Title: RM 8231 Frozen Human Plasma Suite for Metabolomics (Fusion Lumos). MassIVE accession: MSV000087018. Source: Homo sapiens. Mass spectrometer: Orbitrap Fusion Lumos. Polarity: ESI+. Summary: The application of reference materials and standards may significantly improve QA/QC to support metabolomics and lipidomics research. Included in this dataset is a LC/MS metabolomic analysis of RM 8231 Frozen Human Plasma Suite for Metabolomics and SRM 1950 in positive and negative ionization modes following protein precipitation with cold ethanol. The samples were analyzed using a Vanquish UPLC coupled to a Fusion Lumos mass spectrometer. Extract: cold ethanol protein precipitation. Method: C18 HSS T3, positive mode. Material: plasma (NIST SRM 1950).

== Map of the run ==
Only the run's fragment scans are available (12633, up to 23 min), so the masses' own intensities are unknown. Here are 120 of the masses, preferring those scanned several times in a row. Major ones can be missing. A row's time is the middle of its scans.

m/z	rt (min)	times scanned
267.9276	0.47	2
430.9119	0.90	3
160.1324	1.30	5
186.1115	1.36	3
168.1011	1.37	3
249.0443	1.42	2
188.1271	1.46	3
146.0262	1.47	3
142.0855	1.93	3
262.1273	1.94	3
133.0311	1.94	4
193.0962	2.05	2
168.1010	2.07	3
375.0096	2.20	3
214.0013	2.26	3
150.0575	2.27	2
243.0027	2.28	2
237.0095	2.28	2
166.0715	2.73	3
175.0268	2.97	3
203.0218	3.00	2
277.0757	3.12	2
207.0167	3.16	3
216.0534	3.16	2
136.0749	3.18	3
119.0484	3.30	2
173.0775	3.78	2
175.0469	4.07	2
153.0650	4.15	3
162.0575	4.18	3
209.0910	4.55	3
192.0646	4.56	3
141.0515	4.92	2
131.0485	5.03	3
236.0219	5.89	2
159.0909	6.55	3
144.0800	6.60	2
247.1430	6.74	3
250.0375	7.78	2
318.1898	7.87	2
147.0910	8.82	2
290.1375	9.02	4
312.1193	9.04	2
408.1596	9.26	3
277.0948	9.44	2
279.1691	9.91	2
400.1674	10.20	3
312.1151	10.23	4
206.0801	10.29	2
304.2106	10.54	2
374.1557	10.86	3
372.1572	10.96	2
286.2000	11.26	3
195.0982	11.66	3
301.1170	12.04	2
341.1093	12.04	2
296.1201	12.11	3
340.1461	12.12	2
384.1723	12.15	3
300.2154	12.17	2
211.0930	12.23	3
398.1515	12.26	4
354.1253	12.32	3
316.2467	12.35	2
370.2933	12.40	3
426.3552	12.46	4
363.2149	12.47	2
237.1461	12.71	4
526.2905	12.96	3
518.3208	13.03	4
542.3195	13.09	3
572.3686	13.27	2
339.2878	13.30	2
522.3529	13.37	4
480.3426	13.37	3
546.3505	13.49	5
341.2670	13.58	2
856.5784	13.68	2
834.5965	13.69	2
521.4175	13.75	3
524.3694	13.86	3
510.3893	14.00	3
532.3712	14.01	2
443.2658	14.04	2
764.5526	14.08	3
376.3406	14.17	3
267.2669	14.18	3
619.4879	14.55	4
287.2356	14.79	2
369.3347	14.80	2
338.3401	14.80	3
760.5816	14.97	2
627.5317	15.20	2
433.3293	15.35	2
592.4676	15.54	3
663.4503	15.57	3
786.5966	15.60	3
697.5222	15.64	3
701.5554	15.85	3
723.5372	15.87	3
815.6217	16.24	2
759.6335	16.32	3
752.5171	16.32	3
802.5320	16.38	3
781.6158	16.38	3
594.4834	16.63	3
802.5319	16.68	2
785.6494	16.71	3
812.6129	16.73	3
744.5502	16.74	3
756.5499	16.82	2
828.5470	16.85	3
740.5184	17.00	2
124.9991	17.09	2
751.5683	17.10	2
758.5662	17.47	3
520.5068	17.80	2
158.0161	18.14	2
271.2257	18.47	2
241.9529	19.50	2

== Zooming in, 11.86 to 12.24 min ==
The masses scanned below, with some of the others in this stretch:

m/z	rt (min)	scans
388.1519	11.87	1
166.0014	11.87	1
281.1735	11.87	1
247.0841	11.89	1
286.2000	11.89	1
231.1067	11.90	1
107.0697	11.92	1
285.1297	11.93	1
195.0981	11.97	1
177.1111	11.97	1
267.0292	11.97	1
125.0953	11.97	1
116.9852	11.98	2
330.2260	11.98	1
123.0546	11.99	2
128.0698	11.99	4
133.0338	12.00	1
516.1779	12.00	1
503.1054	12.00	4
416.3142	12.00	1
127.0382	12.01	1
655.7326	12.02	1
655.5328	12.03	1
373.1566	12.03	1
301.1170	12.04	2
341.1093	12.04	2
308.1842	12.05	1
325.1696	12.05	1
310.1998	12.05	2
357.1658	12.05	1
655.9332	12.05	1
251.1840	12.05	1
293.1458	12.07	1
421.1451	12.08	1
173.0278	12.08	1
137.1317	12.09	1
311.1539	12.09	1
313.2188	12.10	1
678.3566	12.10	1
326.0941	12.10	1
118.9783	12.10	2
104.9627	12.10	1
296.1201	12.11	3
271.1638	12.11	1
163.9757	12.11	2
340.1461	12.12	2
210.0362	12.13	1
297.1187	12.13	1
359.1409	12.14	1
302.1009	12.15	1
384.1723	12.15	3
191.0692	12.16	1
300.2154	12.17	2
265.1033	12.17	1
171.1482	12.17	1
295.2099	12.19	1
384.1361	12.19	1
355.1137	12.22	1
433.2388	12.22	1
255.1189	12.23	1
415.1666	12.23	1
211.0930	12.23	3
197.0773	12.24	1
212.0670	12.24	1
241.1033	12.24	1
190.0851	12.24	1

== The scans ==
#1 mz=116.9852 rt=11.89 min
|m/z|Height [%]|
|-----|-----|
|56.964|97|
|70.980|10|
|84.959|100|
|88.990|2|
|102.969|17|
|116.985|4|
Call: Reads as inorganic or metal-containing ion.

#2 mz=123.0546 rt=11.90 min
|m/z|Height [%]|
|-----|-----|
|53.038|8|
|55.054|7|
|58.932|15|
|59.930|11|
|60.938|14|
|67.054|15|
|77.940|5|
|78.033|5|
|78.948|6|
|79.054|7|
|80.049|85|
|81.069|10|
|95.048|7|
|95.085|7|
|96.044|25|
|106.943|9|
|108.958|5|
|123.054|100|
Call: C6H6N2O, seen as [M+H]+; assigned to Nicotinamide, NC(=O)c1cccnc1. Class: Pyridines and derivatives.
Candidates for C6H6N2O [M+H]+, with the chance of each: Nicotinamide, NC(=O)c1cccnc1 (95%); not listed (5%)
Fragment ions: 53.038: C4H5+; 55.054: C4H7+; 67.054: C5H7+; 78.033: C5H4N+; 80.049: C5H6N+; 96.044: C5H6NO+; 123.054: C6H7N2O+ precursor

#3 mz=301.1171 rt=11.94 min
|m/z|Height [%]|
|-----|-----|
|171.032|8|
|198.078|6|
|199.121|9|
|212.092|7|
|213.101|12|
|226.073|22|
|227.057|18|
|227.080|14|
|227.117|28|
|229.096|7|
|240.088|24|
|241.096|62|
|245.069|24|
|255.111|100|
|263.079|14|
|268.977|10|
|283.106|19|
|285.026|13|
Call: Likely formula C16H16N2O4 ([M+H]+, ion C16H17N2O4+).
Candidates for C16H16N2O4 [M+H]+, with the chance of each: C=CC1=C(C)C(=CC2=C(C)C(=CCC(=O)O)C(=O)N2)NC1=O (in silico) (5%); C=CC1=C(C)C(=O)NC1=CC1=C(C)C(=CCC(=O)O)C(=O)N1 (in silico) (5%); not listed (90%)
Fragment ions: 199.121: C13H15N2+; 213.101: C13H13N2O+; 226.073: C13H10N2O2+•; 227.080: C13H11N2O2+; 227.117: C14H15N2O+; 240.088: C14H12N2O2+•; 241.096: C14H13N2O2+; 255.111: C15H15N2O2+; 283.106: C16H15N2O3+

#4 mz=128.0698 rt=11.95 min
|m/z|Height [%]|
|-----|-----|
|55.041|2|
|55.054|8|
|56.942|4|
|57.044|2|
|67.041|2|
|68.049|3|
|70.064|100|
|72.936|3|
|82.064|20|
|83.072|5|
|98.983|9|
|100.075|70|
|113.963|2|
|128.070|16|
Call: Composition C6H10NO2+; not identified further.
Candidates for C6H9NO2 [M+H]+, with the chance of each: 5,6,7,7a-tetrahydro-3H-pyrrolo[1,2-c][1,3]oxazol-1-one, O=C1OCN2CCCC12 (21%); not listed (79%)
Fragment ions: 55.054: C4H7+; 70.064: C4H8N+; 82.064: C5H8N+; 100.075: C5H10NO+; 128.070: C6H10NO2+ precursor

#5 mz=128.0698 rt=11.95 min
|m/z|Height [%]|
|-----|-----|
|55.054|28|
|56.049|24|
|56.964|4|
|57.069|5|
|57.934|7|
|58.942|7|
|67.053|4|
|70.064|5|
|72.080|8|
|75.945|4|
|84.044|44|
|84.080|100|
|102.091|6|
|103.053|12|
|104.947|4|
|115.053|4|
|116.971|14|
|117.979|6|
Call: Composition C6H10NO2+; not identified further.
Fragment ions: 55.054: C4H7+; 56.049: C3H6N+; 57.069: C4H9+; 67.053: C5H7+; 70.064: C4H8N+; 72.080: C4H10N+; 84.044: C4H6NO+; 84.080: C5H10N+

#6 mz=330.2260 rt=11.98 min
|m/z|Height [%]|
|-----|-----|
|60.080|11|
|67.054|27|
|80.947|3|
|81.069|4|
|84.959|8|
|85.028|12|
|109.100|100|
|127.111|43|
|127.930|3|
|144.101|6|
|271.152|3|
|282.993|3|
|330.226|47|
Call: Likely formula C17H31NO5 ([M+H]+, ion C17H32NO5+).
Fragment ions: 60.080: C3H10N+; 67.054: C5H7+; 85.028: C4H5O2+; 109.100: C8H13+; 127.111: C8H15O+; 144.101: C7H14NO2+; 330.226: C17H32NO5+ precursor

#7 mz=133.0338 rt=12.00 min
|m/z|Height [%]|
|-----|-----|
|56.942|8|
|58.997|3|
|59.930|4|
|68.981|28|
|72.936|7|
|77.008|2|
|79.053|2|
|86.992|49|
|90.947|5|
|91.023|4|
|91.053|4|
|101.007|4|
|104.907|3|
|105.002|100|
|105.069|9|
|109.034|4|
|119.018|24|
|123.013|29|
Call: Reads as magnesium adduct ion (MgC3H9O4+).

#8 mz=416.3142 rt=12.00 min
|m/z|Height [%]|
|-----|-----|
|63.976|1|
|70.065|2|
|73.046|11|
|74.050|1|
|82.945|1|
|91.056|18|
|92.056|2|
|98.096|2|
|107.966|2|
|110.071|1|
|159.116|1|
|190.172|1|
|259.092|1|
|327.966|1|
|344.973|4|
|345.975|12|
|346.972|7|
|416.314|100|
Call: Low-mass fragments fit 159.116 C12H15+, 110.071 C5H8N3+, 98.096 C6H12N+, 70.065 C4H8N+.

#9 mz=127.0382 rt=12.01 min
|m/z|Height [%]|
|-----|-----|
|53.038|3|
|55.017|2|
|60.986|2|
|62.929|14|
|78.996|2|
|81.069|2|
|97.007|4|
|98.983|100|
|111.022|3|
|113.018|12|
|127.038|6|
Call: Composition C6H7O3+; not identified further. This scan alone may not settle the call. Some main peaks are unassigned, so the spectrum may be mixed.

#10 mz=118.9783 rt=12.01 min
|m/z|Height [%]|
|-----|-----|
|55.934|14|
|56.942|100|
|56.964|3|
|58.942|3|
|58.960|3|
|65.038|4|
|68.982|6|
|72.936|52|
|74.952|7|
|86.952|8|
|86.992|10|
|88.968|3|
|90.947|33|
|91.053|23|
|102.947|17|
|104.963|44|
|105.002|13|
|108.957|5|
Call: Reads as inorganic or metal-containing ion.

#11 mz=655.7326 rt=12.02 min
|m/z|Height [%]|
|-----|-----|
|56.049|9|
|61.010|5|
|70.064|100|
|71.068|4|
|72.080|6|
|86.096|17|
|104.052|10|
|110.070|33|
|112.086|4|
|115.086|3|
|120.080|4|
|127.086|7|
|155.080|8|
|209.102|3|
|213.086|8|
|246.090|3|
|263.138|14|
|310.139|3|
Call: Low-mass fragments fit 155.080 C7H11N2O2+, 127.086 C6H11N2O+, 110.070 C5H8N3+, 86.096 C5H12N+, 72.080 C4H10N+, 70.064 C4H8N+, 56.049 C3H6N+. Possible markers: 110.070 (histidine immonium), 86.096 (leucine or isoleucine immonium), 70.064 (proline immonium).

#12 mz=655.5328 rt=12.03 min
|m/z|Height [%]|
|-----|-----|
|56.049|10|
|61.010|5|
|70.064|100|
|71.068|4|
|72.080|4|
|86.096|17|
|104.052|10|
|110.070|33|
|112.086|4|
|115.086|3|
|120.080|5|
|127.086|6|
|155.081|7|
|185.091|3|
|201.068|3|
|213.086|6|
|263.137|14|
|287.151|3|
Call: Low-mass fragments fit 155.081 C7H11N2O2+, 127.086 C6H11N2O+, 110.070 C5H8N3+, 86.096 C5H12N+, 70.064 C4H8N+, 56.049 C3H6N+. Possible markers: 110.070 (histidine immonium), 86.096 (leucine or isoleucine immonium), 70.064 (proline immonium).

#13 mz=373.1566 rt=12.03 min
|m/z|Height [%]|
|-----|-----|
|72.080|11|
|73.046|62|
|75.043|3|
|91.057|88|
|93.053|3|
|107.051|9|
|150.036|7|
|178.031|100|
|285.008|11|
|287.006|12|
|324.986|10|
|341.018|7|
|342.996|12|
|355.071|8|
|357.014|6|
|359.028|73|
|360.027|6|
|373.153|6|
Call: Likely Desacetyldiltiazem, COc1ccc(C2Sc3ccccc3N(CCN(C)C)C(=O)C2O)cc1 (C20H24N2O3S, [M+H]+). Class: Benzothiazepines.
Candidates for C20H24N2O3S [M+H]+, with the chance of each: Desacetyldiltiazem, COc1ccc(C2Sc3ccccc3N(CCN(C)C)C(=O)C2O)cc1 (73%); not listed (27%)
Fragment ions: 72.080: C4H10N+ (piece *CCN(C)C); 91.057: C4H11S+; 107.051: C4H11OS+; 150.036: C8H8NS+; 178.031: C9H8NOS+; 373.153: C20H25N2O3S+ precursor

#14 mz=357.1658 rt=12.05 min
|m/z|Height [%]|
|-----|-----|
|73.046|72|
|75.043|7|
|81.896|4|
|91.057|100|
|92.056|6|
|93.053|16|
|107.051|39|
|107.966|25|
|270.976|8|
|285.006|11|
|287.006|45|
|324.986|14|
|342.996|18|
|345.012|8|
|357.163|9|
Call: Low-mass fragments fit 93.053 C3H9O3+, 75.043 C3H7O2+.

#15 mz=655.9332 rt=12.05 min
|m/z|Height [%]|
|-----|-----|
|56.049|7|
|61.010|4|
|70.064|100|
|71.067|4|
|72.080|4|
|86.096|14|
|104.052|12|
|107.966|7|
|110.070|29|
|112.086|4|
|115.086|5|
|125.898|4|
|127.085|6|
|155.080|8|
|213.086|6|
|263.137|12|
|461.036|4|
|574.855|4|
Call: Low-mass fragments fit 155.080 C7H11N2O2+, 127.085 C6H11N2O+, 115.086 C5H11N2O+, 110.070 C5H8N3+, 86.096 C5H12N+, 70.064 C4H8N+, 56.049 C3H6N+. Possible markers: 110.070 (histidine immonium), 70.064 (proline immonium).

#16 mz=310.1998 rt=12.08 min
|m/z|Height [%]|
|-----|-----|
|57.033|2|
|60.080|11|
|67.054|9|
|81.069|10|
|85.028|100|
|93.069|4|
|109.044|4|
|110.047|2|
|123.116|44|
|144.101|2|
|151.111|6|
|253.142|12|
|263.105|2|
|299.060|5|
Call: Composition C17H28NO4+; not identified further. Class: Fatty Acyls.
Fragment ions: 60.080: C3H10N+; 67.054: C5H7+; 81.069: C6H9+; 85.028: C4H5O2+; 123.116: C9H15+; 151.111: C10H15O+; 253.142: C14H21O4+

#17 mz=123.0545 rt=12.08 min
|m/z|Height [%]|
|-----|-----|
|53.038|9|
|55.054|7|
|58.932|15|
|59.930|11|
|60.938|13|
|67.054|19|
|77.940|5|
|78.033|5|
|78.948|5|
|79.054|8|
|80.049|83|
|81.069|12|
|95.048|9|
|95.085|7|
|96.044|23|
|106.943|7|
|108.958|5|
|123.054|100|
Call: C6H6N2O, seen as [M+H]+; assigned to Nicotinamide, NC(=O)c1cccnc1. Class: Pyridines and derivatives.
Candidates for C6H6N2O [M+H]+, with the chance of each: Nicotinamide, NC(=O)c1cccnc1 (95%); not listed (5%)
Fragment ions: 53.038: C4H5+; 55.054: C4H7+; 67.054: C5H7+; 78.033: C5H4N+; 80.049: C5H6N+; 96.044: C5H6NO+; 123.054: C6H7N2O+ precursor

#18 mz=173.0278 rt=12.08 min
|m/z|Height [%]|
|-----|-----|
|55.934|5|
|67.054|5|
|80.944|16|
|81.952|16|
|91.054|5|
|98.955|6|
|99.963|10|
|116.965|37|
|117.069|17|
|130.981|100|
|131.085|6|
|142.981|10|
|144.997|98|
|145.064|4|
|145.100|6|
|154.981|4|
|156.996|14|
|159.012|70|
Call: Reads as inorganic or metal-containing ion.

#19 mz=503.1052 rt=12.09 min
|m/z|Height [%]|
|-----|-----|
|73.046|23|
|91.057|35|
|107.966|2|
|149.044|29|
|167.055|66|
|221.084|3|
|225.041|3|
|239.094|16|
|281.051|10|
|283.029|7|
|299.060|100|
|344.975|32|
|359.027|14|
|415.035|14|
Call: Low-mass fragments fit 167.055 C6H7N4O2+, 149.044 C6H5N4O+.

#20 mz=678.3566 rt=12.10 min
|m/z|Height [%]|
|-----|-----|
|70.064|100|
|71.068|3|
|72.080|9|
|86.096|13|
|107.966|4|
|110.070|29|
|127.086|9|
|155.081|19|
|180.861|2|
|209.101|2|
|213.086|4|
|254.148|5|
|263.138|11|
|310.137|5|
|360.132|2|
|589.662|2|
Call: Low-mass fragments fit 155.081 C7H11N2O2+, 127.086 C6H11N2O+, 110.070 C5H8N3+, 86.096 C5H12N+, 72.080 C4H10N+, 70.064 C4H8N+. Possible markers: 110.070 (histidine immonium), 70.064 (proline immonium).

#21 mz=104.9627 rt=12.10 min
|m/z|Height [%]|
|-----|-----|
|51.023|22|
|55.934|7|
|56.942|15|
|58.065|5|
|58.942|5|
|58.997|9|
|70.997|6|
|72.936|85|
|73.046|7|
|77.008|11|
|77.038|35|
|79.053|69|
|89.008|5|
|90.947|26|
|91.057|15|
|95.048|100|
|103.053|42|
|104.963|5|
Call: Mass differences fit CH4O to 72.936.

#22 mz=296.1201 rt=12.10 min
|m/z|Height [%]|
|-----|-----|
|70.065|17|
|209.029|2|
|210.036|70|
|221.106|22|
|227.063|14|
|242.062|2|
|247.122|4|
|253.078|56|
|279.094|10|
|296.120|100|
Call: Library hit: c1ccc2c(c1)N=C(N1CCNCC1)c1ccccc1S2; C17H17N3S; [M+H]+. Belongs to Organoheterocyclic compounds / Benzothiazepines.
Fragment ions: 70.065: C4H8N+; 210.036: C13H8NS+ (piece *C1=Nc2ccccc2Sc2ccccc21); 221.106: C15H13N2+; 227.063: C13H11N2S+; 247.122: C17H15N2+; 253.078: C15H13N2S+; 279.094: C17H15N2S+; 296.120: C17H18N3S+ precursor

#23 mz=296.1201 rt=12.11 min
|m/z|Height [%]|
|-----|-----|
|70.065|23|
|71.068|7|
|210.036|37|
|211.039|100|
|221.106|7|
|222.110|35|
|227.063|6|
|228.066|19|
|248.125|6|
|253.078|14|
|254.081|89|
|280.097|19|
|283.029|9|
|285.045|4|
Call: Composition C17H18N3S+; not identified further. Some main peaks are unassigned, so the spectrum may be mixed.

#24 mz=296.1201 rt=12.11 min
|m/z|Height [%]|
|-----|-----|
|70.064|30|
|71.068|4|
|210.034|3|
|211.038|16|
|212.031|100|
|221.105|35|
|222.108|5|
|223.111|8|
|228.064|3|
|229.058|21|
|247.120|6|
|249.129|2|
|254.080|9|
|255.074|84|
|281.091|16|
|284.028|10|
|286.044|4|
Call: Composition C17H18N3S+; not identified further. Some main peaks are unassigned, so the spectrum may be mixed.

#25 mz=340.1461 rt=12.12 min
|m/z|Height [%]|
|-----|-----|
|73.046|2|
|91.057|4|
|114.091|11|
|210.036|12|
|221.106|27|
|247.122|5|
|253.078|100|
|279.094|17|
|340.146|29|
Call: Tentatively Quetiapine Hydroxy Impurity, OCCN1CCN(C2=Nc3ccccc3Sc3ccccc32)CC1 (C19H21N3OS, [M+H]+).
Candidates for C19H21N3OS [M+H]+, with the chance of each: Quetiapine Hydroxy Impurity, OCCN1CCN(C2=Nc3ccccc3Sc3ccccc32)CC1 (70%); [CH2-][S+]1C2=C(C=C=C2)C(N2CCN(CCO)CC2)=Nc2ccccc21 (in silico) (3%); not listed (27%)
Fragment ions: 114.091: C6H12NO+; 210.036: C13H8NS+; 221.106: C15H13N2+; 247.122: C17H15N2+; 253.078: C15H13N2S+; 279.094: C17H15N2S+; 340.146: C19H22N3OS+ precursor

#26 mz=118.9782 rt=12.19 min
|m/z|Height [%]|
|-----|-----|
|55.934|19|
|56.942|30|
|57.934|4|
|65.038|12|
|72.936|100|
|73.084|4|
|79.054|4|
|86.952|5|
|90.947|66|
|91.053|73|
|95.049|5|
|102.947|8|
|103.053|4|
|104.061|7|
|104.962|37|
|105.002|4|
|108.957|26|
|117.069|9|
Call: Reads as inorganic or metal-containing ion.

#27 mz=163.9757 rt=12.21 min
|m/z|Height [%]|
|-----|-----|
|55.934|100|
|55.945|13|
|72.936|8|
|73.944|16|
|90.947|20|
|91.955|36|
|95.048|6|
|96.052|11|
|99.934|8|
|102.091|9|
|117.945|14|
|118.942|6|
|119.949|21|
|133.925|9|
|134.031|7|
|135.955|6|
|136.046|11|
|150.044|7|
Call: Reads as inorganic or metal-containing ion.

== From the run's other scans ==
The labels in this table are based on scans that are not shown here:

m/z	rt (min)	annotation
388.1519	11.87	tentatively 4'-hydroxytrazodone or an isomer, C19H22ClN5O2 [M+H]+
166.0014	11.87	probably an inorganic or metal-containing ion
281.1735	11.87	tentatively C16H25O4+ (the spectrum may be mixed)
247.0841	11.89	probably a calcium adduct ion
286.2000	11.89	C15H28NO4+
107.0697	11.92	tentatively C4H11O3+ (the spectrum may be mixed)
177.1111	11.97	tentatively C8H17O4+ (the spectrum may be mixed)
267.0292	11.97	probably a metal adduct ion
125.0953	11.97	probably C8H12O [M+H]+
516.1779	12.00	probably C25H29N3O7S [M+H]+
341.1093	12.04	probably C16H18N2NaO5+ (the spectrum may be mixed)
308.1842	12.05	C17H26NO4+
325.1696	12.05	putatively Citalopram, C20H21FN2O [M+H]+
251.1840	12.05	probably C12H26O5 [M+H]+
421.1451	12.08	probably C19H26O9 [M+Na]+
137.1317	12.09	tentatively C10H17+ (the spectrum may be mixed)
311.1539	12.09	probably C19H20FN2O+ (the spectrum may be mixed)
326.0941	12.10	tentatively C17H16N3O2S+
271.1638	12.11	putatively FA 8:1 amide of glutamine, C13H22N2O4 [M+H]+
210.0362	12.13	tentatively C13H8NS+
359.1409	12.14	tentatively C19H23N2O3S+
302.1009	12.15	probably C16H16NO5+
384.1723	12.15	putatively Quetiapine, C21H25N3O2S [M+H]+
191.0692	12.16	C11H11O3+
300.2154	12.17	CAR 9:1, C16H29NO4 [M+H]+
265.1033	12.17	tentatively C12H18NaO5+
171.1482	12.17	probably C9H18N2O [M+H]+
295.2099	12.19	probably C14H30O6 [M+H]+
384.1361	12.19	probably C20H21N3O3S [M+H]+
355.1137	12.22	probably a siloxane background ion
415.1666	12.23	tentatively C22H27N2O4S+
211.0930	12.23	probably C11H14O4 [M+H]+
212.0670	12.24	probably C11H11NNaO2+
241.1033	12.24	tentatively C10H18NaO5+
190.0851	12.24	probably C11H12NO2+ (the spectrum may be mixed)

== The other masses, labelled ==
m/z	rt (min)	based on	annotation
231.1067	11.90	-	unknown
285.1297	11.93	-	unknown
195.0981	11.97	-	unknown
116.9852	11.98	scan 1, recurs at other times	probably an inorganic or metal-containing ion (perhaps background, or a peak's tail)
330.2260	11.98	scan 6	probably C17H31NO5 [M+H]+
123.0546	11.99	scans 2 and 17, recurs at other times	Nicotinamide, C6H6N2O [M+H]+ (perhaps background, or a peak's tail)
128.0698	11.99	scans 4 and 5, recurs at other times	C6H10NO2+ (perhaps background, or a peak's tail)
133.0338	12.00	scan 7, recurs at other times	probably a magnesium adduct ion (perhaps background, or a peak's tail)
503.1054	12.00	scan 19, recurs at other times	unknown (perhaps background, or a peak's tail)
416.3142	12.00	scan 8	unknown
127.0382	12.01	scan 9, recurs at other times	probably C6H7O3+ (the spectrum may be mixed) (perhaps background, or a peak's tail)
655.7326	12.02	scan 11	unknown
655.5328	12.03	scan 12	unknown
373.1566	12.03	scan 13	likely Desacetyldiltiazem, C20H24N2O3S [M+H]+
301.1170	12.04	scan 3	probably C16H16N2O4 [M+H]+
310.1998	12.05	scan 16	C17H28NO4+
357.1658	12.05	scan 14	unknown
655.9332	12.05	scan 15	unknown
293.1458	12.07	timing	probably [M+Na]+ of the molecule that gives 271.1638 (putatively FA 8:1 amide of glutamine)
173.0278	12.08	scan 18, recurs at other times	probably an inorganic or metal-containing ion (perhaps background, or a peak's tail)
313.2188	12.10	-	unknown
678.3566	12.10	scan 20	unknown
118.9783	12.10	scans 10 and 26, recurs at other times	probably an inorganic or metal-containing ion (perhaps background, or a peak's tail)
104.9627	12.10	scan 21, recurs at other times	unknown (perhaps background, or a peak's tail)
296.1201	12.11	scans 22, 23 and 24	putatively c1ccc2c(c1)N=C(N1CCNCC1)c1ccccc1S2, C17H17N3S [M+H]+
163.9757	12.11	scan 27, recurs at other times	probably an inorganic or metal-containing ion (perhaps background, or a peak's tail)
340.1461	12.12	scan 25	tentatively Quetiapine Hydroxy Impurity, C19H21N3OS [M+H]+
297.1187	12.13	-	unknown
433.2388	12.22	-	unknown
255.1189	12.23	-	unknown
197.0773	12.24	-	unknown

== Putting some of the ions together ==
- At 12.11 min, 2 masses probably come from one molecule, putatively FA 8:1 amide of glutamine (C13H22N2O4): 271.1638 [M+H]+ and 293.1458 [M+Na]+.